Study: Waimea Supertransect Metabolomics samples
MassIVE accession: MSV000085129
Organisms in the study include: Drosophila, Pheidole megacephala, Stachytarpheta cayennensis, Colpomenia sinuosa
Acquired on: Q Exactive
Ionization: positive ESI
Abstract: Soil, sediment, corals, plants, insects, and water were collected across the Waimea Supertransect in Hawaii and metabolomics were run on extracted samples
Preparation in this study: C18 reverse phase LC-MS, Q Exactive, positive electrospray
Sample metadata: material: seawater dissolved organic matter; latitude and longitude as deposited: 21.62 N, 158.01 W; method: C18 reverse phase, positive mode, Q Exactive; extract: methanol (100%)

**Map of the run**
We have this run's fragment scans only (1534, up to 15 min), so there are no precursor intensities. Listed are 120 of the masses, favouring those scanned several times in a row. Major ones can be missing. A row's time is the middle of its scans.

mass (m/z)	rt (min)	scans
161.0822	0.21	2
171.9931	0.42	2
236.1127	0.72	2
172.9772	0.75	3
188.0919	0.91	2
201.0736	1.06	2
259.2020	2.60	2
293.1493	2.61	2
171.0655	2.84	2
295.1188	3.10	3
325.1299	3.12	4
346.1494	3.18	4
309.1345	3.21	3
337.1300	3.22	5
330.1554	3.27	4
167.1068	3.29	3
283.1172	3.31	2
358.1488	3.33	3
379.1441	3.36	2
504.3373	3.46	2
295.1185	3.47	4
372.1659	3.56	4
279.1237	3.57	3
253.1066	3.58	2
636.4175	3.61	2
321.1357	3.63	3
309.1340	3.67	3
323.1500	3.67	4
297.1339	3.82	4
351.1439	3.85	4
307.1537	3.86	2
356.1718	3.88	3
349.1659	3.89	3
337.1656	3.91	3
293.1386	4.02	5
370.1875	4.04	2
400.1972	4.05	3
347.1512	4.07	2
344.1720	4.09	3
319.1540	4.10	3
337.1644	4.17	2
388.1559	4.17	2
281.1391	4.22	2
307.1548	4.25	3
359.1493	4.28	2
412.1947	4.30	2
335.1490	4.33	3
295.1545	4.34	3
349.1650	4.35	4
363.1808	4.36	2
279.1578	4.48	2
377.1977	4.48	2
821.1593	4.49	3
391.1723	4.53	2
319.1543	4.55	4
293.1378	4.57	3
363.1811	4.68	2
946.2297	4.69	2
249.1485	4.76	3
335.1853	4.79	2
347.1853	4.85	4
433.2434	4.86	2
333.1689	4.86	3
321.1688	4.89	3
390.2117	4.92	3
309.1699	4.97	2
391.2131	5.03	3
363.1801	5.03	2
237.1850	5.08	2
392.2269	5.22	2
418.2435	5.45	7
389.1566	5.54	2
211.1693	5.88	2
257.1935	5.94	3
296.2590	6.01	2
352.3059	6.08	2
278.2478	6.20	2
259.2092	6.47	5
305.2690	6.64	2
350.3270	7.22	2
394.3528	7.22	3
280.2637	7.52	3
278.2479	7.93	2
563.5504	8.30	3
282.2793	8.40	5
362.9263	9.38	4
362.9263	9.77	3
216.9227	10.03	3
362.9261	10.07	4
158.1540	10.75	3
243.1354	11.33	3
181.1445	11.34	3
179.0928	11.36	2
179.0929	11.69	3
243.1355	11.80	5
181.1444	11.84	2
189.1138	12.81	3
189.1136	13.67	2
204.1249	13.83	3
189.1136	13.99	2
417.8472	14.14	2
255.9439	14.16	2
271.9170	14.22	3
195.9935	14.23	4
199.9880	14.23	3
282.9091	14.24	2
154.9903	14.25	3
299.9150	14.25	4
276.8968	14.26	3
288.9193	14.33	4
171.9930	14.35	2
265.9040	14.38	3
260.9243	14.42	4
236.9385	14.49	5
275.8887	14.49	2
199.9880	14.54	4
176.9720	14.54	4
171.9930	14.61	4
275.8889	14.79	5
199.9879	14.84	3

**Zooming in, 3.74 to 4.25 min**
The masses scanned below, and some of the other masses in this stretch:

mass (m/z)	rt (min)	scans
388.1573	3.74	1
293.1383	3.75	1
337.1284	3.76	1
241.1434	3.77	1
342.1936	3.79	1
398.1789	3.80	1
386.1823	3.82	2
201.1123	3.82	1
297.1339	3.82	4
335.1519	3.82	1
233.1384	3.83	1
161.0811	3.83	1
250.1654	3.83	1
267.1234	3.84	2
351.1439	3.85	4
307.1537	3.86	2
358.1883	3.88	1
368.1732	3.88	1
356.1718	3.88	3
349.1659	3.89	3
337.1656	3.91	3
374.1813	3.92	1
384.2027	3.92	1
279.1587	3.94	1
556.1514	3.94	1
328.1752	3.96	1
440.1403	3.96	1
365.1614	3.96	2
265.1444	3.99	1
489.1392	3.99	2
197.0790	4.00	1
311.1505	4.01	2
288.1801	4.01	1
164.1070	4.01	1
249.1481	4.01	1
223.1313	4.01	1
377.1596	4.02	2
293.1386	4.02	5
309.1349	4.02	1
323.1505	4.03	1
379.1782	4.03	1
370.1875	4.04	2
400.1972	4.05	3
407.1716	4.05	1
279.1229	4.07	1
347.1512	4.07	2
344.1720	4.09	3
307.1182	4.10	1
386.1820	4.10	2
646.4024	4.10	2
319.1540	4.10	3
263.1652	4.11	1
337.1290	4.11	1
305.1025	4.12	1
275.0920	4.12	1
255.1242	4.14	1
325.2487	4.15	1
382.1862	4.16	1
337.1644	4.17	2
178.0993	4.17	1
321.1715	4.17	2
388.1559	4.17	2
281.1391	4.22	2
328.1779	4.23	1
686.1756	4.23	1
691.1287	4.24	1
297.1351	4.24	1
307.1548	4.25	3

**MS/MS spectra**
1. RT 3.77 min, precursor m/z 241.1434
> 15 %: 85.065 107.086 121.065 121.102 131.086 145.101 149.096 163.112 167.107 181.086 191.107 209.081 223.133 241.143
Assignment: Composition C13H21O4+; not identified further. Confidence 1.00.
Fragment ions:
  m/z 241.143 precursor
  m/z 223.133 C13H19O3+ loss of H2O
  m/z 191.107 C12H15O2+
  m/z 181.086 C10H13O3+ loss of C3H8O
  m/z 167.107 C10H15O2+ loss of C3H6O2
  m/z 163.112 C11H15O+ loss of C2H6O3
  m/z 149.096 C10H13O+ loss of C3H8O3
  m/z 145.101 C11H13+
  m/z 131.086 C10H11+
  m/z 121.102 C9H13+ loss of C4H8O4
  m/z 121.065 C8H9O+ loss of C5H12O3
  m/z 107.086 C8H11+ loss of C5H10O4
  m/z 85.065 C5H9O+ loss of C8H12O3

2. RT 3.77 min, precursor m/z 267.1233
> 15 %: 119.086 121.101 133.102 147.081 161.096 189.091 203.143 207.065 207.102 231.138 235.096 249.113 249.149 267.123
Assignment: Tentative composition C14H19O5+. Confidence 0.79.
Fragment ions:
  m/z 267.123 precursor
  m/z 249.113 C14H17O4+ loss of H2O
  m/z 207.102 C12H15O3+ loss of C2H4O2
  m/z 189.091 C12H13O2+ loss of C2H6O3
  m/z 161.096 C11H13O+ loss of C3H6O4
  m/z 147.081 C10H11O+ loss of C4H8O4
  m/z 133.102 C10H13+ loss of C4H6O5
  m/z 121.101 C9H13+ loss of C5H6O5
  m/z 119.086 C9H11+ loss of C5H8O5

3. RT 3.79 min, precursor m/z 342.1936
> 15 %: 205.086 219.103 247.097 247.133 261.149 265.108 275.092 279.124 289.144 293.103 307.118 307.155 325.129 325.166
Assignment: Likely calcium adduct ion: CaC11H32N3O6+. Confidence 0.64.

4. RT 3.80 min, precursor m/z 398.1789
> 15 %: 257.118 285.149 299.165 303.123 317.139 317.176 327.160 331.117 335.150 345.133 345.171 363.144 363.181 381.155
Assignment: Likely formula C19H24O8 ([M+NH4]+, ion C19H28NO8+). Confidence 0.95.
Fragment ions:
  m/z 381.155 C19H25O8+ loss of NH3
  m/z 335.150 C18H23O6+ loss of CH5NO2
  m/z 317.139 C18H21O5+
  m/z 303.123 C17H19O5+
  m/z 285.149 C18H21O3+
  m/z 257.118 C16H17O3+

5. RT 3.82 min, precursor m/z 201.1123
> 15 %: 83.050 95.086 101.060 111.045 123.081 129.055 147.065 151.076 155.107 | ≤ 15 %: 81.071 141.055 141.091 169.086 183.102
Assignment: Composition C10H17O4+; not identified further. Confidence 1.00.
Fragment ions:
  m/z 183.102 C10H15O3+ loss of H2O
  m/z 169.086 C9H13O3+ loss of CH4O
  m/z 155.107 C9H15O2+ loss of CH2O2
  m/z 151.076 C9H11O2+
  m/z 147.065 C6H11O4+ loss of C4H6
  m/z 141.091 C8H13O2+ loss of C2H4O2
  m/z 141.055 C7H9O3+ loss of C3H8O
  m/z 129.055 C6H9O3+ loss of C4H8O
  m/z 123.081 C8H11O+ loss of C2H6O3
  m/z 111.045 C6H7O2+ loss of C4H10O2
  m/z 101.060 C5H9O2+ loss of C5H8O2
  m/z 95.086 C7H11+ loss of C3H6O4
  m/z 83.050 C5H7O+ loss of C5H10O3
  m/z 81.071 C6H9+ loss of C4H8O4

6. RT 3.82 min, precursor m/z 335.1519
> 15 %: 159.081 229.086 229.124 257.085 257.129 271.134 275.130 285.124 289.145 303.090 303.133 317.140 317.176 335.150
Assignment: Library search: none. No formula scored well.

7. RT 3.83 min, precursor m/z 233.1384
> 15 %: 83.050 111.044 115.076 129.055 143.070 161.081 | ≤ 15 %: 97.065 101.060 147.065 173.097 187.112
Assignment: Likely formula C11H20O5 ([M+H]+, ion C11H21O5+). Confidence 1.00.
Fragment ions:
  m/z 161.081 C7H13O4+ loss of C4H8O
  m/z 143.070 C7H11O3+ loss of C4H10O2
  m/z 129.055 C6H9O3+ loss of C5H12O2
  m/z 115.076 C6H11O2+ loss of C5H10O3
  m/z 111.044 C6H7O2+
  m/z 101.060 C5H9O2+ loss of C6H12O3
  m/z 97.065 C6H9O+ loss of C5H12O4
  m/z 83.050 C5H7O+ loss of C6H14O4
Structure candidates for C11H20O5 [M+H]+, most likely first:
  6-O-(4-hydroxybutyl) 1-O-methyl hexanedioate, COC(=O)CCCCC(=O)OCCCCO (0.26)
  7-(4-hydroxybutoxy)-7-oxoheptanoic acid, O=C(O)CCCCCC(=O)OCCCCO (0.16)
  neopentyl glycol adipate, CC(C)(CO)COC(=O)CCCCC(=O)O (0.03)
  none of these (0.55)

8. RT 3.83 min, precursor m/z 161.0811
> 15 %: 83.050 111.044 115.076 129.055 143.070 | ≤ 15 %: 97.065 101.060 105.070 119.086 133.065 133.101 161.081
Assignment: Composition C7H13O4+; not identified further. May be an in-source fragment. Confidence 1.00.
Fragment ions:
  m/z 161.081 precursor
  m/z 143.070 C7H11O3+ loss of H2O
  m/z 129.055 C6H9O3+ loss of CH4O
  m/z 115.076 C6H11O2+ loss of CH2O2
  m/z 111.044 C6H7O2+
  m/z 101.060 C5H9O2+ loss of C2H4O2
  m/z 97.065 C6H9O+ loss of CH2O2 + H2O
  m/z 83.050 C5H7O+ loss of C2H6O3

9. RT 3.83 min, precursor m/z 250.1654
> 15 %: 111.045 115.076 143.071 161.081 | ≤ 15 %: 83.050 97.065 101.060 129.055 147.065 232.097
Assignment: Elutes with scan 7, and together they fit one molecule, C11H20O5, as [M+H]+ there and [M+NH4]+ here. The ion is then C11H24NO5+.
Fragment ions:
  m/z 161.081 C7H13O4+ loss of C4H11NO
  m/z 129.055 C6H9O3+
  m/z 115.076 C6H11O2+ loss of C5H13NO3
  m/z 111.045 C6H7O2+
  m/z 97.065 C6H9O+
  m/z 83.050 C5H7O+
Structure candidates for C11H20O5 [M+NH4]+, most likely first:
  7-(4-hydroxybutoxy)-7-oxoheptanoic acid, O=C(O)CCCCCC(=O)OCCCCO (0.11)
  6-O-(4-hydroxybutyl) 1-O-methyl hexanedioate, COC(=O)CCCCC(=O)OCCCCO (0.08)
  none of these (0.81)

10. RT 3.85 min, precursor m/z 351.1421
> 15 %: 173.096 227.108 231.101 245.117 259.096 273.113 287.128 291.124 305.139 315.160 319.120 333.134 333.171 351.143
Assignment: Likely formula C18H22O7 ([M+H]+, ion C18H23O7+). Confidence 0.78.
Fragment ions:
  m/z 351.143 precursor
  m/z 333.134 C18H21O6+ loss of H2O
  m/z 319.120 C17H19O6+ loss of CH4O
  m/z 305.139 C17H21O5+ loss of CH2O2
  m/z 291.124 C16H19O5+ loss of C2H4O2
  m/z 287.128 C17H19O4+ loss of CH2O2 + H2O
  m/z 273.113 C16H17O4+ loss of C2H6O3
  m/z 227.108 C15H15O2+ loss of C3H8O5
  m/z 173.096 C12H13O+ loss of C6H10O6

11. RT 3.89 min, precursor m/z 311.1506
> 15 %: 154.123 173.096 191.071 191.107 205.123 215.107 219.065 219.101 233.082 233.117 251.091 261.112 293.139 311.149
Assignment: Likely formula C16H22O6 ([M+H]+, ion C16H23O6+). Confidence 0.91.
Fragment ions:
  m/z 311.149 precursor
  m/z 293.139 C16H21O5+ loss of H2O
  m/z 233.082 C13H13O4+
  m/z 215.107 C14H15O2+
  m/z 205.123 C13H17O2+ loss of C3H6O4
  m/z 191.107 C12H15O2+ loss of C4H8O4
  m/z 191.071 C11H11O3+ loss of C5H12O3
  m/z 173.096 C12H13O+ loss of C4H10O5

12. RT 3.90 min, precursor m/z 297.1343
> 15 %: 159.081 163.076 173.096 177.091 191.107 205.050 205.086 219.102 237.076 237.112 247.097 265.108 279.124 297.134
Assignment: Likely formula C15H20O6 ([M+H]+, ion C15H21O6+). Confidence 0.81.
Fragment ions:
  m/z 297.134 precursor
  m/z 279.124 C15H19O5+ loss of H2O
  m/z 265.108 C14H17O5+ loss of CH4O
  m/z 247.097 C14H15O4+
  m/z 219.102 C13H15O3+ loss of C2H6O3
  m/z 205.086 C12H13O3+ loss of C3H8O3
  m/z 191.107 C12H15O2+ loss of C3H6O4
  m/z 177.091 C11H13O2+ loss of C4H8O4
  m/z 173.096 C12H13O+ loss of C3H8O5
  m/z 163.076 C10H11O2+ loss of C5H10O4
  m/z 159.081 C11H11O+ loss of C4H10O5

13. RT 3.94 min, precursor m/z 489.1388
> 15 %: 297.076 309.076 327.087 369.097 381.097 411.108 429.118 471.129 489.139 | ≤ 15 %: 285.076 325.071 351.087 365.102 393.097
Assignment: Likely formula C24H24O11 ([M+H]+, ion C24H25O11+). Confidence 0.99. Likely class: Flavonoids.
Fragment ions:
  m/z 489.139 precursor
  m/z 471.129 C24H23O10+ loss of H2O
  m/z 429.118 C22H21O9+ loss of C2H4O2
  m/z 411.108 C22H19O8+ loss of C2H6O3
  m/z 381.097 C21H17O7+ loss of C3H8O4
  m/z 369.097 C20H17O7+ loss of C4H8O4
  m/z 365.102 C21H17O6+ loss of C3H8O5
  m/z 351.087 C20H15O6+ loss of C4H10O5
  m/z 327.087 C18H15O6+ loss of C6H10O5
  m/z 325.071 C18H13O6+ loss of C6H12O5
  m/z 309.076 C18H13O5+ loss of C6H12O6
  m/z 297.076 C17H13O5+ loss of C7H12O6
Structure candidates for C24H24O11 [M+H]+, most likely first:
  COc1ccc(-c2cc(=O)c3c(O)cc(O)c(C4OC(CO)C(O)C(O)C4OC(C)=O)c3o2)cc1 (in silico) (0.15)
  none of these (0.85)

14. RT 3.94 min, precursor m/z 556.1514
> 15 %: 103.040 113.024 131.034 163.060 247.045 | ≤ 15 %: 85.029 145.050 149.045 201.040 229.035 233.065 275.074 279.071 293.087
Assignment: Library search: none. No formula scored well. Fragments with one fitting formula: 113.024 C5H5O3+, 103.040 C4H7O3+.

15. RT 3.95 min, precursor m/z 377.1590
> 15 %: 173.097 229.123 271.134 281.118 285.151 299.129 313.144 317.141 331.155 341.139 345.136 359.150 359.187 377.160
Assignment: Composition C20H25O7+; not identified further. Confidence 0.99.
Fragment ions:
  m/z 377.160 precursor
  m/z 359.150 C20H23O6+ loss of H2O
  m/z 345.136 C19H21O6+ loss of CH4O
  m/z 341.139 C20H21O5+ loss of 2 H2O
  m/z 331.155 C19H23O5+ loss of CH2O2
  m/z 313.144 C19H21O4+ loss of CH2O2 + H2O
  m/z 299.129 C18H19O4+ loss of C2H6O3
  m/z 285.151 C18H21O3+ loss of C2H4O4
  m/z 281.118 C18H17O3+
  m/z 271.134 C17H19O3+ loss of C3H6O4
  m/z 229.123 C15H17O2+ loss of C5H8O5
  m/z 173.097 C12H13O+
Structure candidates for C20H24O7 [M+H]+, most likely first:
  Ailanthone, C=C1C(O)C2(O)OCC34C(CC5C(C)=CC(=O)C(O)C5(C)C23)OC(=O)CC14 (0.12)
  COC1=C(C=O)C2CC(=O)OC3CC4CCC(O)C(=O)C4(C)C(C1=O)C32C (in silico) (0.05)
  none of these (0.83)

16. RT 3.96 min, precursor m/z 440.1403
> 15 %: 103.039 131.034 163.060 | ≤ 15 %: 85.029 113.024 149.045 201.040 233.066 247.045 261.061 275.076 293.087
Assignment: Composition C16H26NO13+; not identified further. Confidence 0.97.
Fragment ions:
  m/z 293.087 C11H17O9+ loss of C5H9NO4
  m/z 163.060 C6H11O5+
  m/z 131.034 C5H7O4+
  m/z 113.024 C5H5O3+
  m/z 103.039 C4H7O3+

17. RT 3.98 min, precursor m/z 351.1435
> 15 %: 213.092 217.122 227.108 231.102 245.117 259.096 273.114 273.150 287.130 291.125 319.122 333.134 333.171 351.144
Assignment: Likely formula C18H22O7 ([M+H]+, ion C18H23O7+). Confidence 0.79.
Fragment ions:
  m/z 351.144 precursor
  m/z 333.134 C18H21O6+ loss of H2O
  m/z 291.125 C16H19O5+ loss of C2H4O2
  m/z 287.130 C17H19O4+ loss of CH2O2 + H2O
  m/z 273.150 C17H21O3+ loss of CH2O4
  m/z 273.114 C16H17O4+ loss of C2H6O3
  m/z 227.108 C15H15O2+ loss of C3H8O5
  m/z 217.122 C14H17O2+ loss of C4H6O5
  m/z 213.092 C14H13O2+ loss of C4H10O5

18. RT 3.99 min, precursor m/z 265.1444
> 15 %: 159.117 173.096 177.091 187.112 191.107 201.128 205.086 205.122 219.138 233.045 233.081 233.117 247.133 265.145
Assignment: Composition C15H21O4+; not identified further. Confidence 1.00.
Fragment ions:
  m/z 265.145 precursor
  m/z 219.138 C14H19O2+ loss of CH2O2
  m/z 205.122 C13H17O2+ loss of C2H4O2
  m/z 205.086 C12H13O3+ loss of C3H8O
  m/z 201.128 C14H17O+ loss of CH2O2 + H2O
  m/z 191.107 C12H15O2+ loss of C3H6O2
  m/z 187.112 C13H15O+ loss of C2H6O3
  m/z 177.091 C11H13O2+ loss of C4H8O2
  m/z 173.096 C12H13O+ loss of C3H8O3
  m/z 159.117 C12H15+ loss of C3H6O4

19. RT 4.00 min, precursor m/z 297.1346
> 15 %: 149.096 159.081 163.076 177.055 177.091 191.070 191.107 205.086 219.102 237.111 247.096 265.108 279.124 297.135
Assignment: Likely formula C15H20O6 ([M+H]+, ion C15H21O6+). Confidence 0.81.
Fragment ions:
  m/z 297.135 precursor
  m/z 279.124 C15H19O5+ loss of H2O
  m/z 265.108 C14H17O5+ loss of CH4O
  m/z 219.102 C13H15O3+ loss of C2H6O3
  m/z 205.086 C12H13O3+ loss of C3H8O3
  m/z 191.107 C12H15O2+ loss of C3H6O4
  m/z 191.070 C11H11O3+ loss of C4H10O3
  m/z 177.091 C11H13O2+ loss of C4H8O4
  m/z 177.055 C10H9O3+ loss of C5H12O3
  m/z 163.076 C10H11O2+ loss of C5H10O4
  m/z 159.081 C11H11O+ loss of C4H10O5
  m/z 149.096 C10H13O+ loss of C5H8O5

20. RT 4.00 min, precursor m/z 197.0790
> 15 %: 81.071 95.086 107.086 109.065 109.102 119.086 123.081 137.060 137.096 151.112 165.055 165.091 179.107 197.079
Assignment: Tentative composition C8H14NaO4+. The call may need more than this one scan. Confidence 0.73.
Fragment ions:
  m/z 197.079 precursor
  m/z 137.060 C8H9O2+
  m/z 123.081 C8H11O+
  m/z 109.065 C7H9O+
  m/z 95.086 C7H11+ loss of CH3NaO4
  m/z 81.071 C6H9+ loss of C2H5NaO4

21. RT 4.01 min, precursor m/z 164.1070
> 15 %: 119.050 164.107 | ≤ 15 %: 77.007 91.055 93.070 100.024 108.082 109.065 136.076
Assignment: Composition C10H14NO+; not identified further. Confidence 1.00.
Fragment ions:
  m/z 164.107 precursor
  m/z 119.050 C8H7O+ loss of C2H7N
  m/z 93.070 C7H9+ loss of C3H5NO
  m/z 91.055 C7H7+ loss of C3H7NO

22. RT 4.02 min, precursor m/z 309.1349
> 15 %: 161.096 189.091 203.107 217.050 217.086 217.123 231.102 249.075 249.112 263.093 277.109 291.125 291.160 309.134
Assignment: Likely formula C16H20O6 ([M+H]+, ion C16H21O6+). Confidence 0.81.
Fragment ions:
  m/z 309.134 precursor
  m/z 291.125 C16H19O5+ loss of H2O
  m/z 277.109 C15H17O5+ loss of CH4O
  m/z 263.093 C14H15O5+ loss of C2H6O
  m/z 231.102 C14H15O3+ loss of C2H6O3
  m/z 217.123 C14H17O2+ loss of C2H4O4
  m/z 203.107 C13H15O2+ loss of C3H6O4
  m/z 189.091 C12H13O2+ loss of C4H8O4
  m/z 161.096 C11H13O+ loss of C5H8O5

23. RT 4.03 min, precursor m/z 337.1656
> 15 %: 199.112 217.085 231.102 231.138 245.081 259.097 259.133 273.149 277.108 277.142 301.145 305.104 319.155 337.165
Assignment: Likely formula C18H24O6 ([M+H]+, ion C18H25O6+). Confidence 0.90.
Fragment ions:
  m/z 337.165 precursor
  m/z 319.155 C18H23O5+ loss of H2O
  m/z 301.145 C18H21O4+ loss of 2 H2O
  m/z 277.108 C15H17O5+ loss of C3H8O
  m/z 273.149 C17H21O3+ loss of CH2O2 + H2O
  m/z 259.097 C15H15O4+
  m/z 231.102 C14H15O3+ loss of C4H10O3
  m/z 199.112 C14H15O+ loss of C4H10O5

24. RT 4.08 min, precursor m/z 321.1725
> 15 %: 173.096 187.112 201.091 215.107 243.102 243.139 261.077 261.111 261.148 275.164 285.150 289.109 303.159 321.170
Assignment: Likely metal adduct ion. Confidence 0.55.

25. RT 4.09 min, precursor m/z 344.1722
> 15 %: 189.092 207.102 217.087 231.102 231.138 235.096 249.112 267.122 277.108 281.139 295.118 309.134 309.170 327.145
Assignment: Likely calcium adduct ion: CaC13H31NO5Na+. Confidence 0.66.

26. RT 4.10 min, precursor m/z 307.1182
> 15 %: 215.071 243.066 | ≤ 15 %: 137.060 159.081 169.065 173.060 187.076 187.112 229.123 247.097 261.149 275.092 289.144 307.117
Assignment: Composition C16H19O6+; not identified further. Confidence 0.99.
Fragment ions:
  m/z 307.117 precursor
  m/z 275.092 C15H15O5+ loss of CH4O
  m/z 247.097 C14H15O4+ loss of C2H4O2
  m/z 243.066 C14H11O4+
  m/z 229.123 C15H17O2+ loss of CH2O4
  m/z 215.071 C13H11O3+ loss of C3H8O3
  m/z 187.112 C13H15O+ loss of C3H4O5
  m/z 187.076 C12H11O2+ loss of C4H8O4
  m/z 173.060 C11H9O2+ loss of C5H10O4
  m/z 169.065 C12H9O+ loss of C4H10O5
  m/z 159.081 C11H11O+ loss of C5H8O5
  m/z 137.060 C8H9O2+ loss of C8H10O4

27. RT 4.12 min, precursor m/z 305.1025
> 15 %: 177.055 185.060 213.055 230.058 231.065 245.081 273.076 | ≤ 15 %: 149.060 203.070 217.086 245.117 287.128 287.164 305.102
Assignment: Composition C16H17O6+; not identified further. Confidence 0.93.
Fragment ions:
  m/z 305.102 precursor
  m/z 273.076 C15H13O5+ loss of CH4O
  m/z 245.081 C14H13O4+ loss of C2H4O2
  m/z 230.058 C13H10O4+•
  m/z 217.086 C13H13O3+ loss of C3H4O3
  m/z 213.055 C13H9O3+ loss of C3H8O3
  m/z 203.070 C12H11O3+ loss of C4H6O3
  m/z 185.060 C12H9O2+ loss of C4H8O4
  m/z 177.055 C10H9O3+ loss of C6H8O3
  m/z 149.060 C9H9O2+ loss of C7H8O4

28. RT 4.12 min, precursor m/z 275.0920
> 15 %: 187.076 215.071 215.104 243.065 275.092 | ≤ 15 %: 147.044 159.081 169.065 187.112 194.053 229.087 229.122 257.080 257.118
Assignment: Composition C15H15O5+; not identified further. Confidence 1.00.
Fragment ions:
  m/z 275.092 precursor
  m/z 243.065 C14H11O4+ loss of CH4O
  m/z 229.087 C14H13O3+ loss of CH2O2
  m/z 215.071 C13H11O3+ loss of C2H4O2
  m/z 187.112 C13H15O+ loss of C2O4
  m/z 187.076 C12H11O2+ loss of C3H4O3
  m/z 169.065 C12H9O+ loss of C3H6O4
  m/z 159.081 C11H11O+ loss of C4H4O4
  m/z 147.044 C9H7O2+ loss of C6H8O3

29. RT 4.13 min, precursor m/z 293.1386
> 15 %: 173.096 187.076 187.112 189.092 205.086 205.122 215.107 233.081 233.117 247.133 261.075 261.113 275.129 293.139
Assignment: Composition C16H21O5+; not identified further. Confidence 1.00.
Fragment ions:
  m/z 293.139 precursor
  m/z 275.129 C16H19O4+ loss of H2O
  m/z 261.113 C15H17O4+ loss of CH4O
  m/z 233.081 C13H13O4+ loss of C3H8O
  m/z 215.107 C14H15O2+ loss of C2H6O3
  m/z 205.122 C13H17O2+ loss of C3H4O3
  m/z 205.086 C12H13O3+ loss of C4H8O2
  m/z 189.092 C12H13O2+ loss of C4H8O3
  m/z 187.112 C13H15O+ loss of C3H6O4
  m/z 187.076 C12H11O2+ loss of C4H10O3
  m/z 173.096 C12H13O+ loss of C4H8O4

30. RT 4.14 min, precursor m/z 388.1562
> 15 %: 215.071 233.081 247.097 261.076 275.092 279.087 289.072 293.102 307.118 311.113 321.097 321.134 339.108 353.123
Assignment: Likely metal adduct ion. Confidence 0.62.

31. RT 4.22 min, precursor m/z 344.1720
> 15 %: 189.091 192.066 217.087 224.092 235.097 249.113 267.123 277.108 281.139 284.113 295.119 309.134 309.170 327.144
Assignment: Likely calcium adduct ion: CaC13H31NO5Na+. Confidence 0.66.

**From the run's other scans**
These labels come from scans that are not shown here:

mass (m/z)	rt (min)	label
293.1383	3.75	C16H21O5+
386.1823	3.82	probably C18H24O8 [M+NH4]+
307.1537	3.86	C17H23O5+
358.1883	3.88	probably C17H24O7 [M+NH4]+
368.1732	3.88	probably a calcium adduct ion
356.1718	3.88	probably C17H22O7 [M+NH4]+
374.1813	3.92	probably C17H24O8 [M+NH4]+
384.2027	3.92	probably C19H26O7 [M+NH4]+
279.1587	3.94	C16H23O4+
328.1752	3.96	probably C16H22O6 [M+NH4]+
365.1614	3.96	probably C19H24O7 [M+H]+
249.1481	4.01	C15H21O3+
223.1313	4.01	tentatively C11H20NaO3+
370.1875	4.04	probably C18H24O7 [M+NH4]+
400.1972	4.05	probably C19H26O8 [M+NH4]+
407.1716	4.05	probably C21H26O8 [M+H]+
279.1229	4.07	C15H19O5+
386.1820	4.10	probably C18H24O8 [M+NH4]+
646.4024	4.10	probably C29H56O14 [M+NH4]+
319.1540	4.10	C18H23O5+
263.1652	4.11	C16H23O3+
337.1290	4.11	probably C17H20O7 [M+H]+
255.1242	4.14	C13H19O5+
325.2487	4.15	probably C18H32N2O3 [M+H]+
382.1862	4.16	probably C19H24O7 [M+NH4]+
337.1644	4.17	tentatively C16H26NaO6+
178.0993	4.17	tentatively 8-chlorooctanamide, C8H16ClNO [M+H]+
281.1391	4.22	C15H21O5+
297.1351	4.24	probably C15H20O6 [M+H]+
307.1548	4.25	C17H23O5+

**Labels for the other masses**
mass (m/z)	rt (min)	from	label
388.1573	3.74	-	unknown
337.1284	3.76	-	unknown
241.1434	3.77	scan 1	C13H21O4+
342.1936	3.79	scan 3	probably a calcium adduct ion
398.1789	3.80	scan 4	probably C19H24O8 [M+NH4]+
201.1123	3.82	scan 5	C10H17O4+
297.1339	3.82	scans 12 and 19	probably C15H20O6 [M+H]+
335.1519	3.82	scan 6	unknown
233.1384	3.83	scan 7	probably C11H20O5 [M+H]+
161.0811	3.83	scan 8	C7H13O4+
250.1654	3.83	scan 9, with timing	probably [M+NH4]+ of the molecule that gives 233.1384 (C11H20O5)
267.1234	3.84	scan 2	tentatively C14H19O5+
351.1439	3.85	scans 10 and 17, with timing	probably [M+H-H2O]+ of the molecule that gives 386.1823 (C18H24O8)
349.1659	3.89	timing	probably [M+H-H2O]+ of the molecule that gives 384.2027 (C19H26O7)
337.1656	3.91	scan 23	probably C18H24O6 [M+H]+
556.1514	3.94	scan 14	unknown
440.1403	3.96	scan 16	C16H26NO13+
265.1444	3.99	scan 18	C15H21O4+
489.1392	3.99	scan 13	probably C24H24O11 [M+H]+
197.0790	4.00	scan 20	tentatively C8H14NaO4+
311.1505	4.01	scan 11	probably C16H22O6 [M+H]+
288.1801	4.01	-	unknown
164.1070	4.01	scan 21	C10H14NO+
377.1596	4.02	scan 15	C20H25O7+
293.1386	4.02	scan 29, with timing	probably [M+H-H2O]+ of the molecule that gives 328.1752 (C16H22O6)
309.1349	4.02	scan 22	probably C16H20O6 [M+H]+
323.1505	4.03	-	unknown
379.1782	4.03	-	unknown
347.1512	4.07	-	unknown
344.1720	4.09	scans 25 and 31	probably a calcium adduct ion
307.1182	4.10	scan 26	C16H19O6+
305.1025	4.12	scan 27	C16H17O6+
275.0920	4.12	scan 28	C15H15O5+
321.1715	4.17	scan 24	probably a metal adduct ion
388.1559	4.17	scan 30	probably a metal adduct ion
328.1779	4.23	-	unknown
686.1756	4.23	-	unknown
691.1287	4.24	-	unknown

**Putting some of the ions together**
- At 3.82 min, 2 masses probably come from one molecule, C18H24O8: 386.1823 [M+NH4]+ and 351.1439 [M+H-H2O]+.
- At 3.83 min, 2 masses probably come from one molecule, C11H20O5: 233.1384 [M+H]+ and 250.1654 [M+NH4]+.
- At 3.92 min, 2 masses probably come from one molecule, C19H26O7: 384.2027 [M+NH4]+ and 349.1659 [M+H-H2O]+.
- At 3.96 min, 2 masses probably come from one molecule, C16H22O6: 328.1752 [M+NH4]+ and 293.1386 [M+H-H2O]+.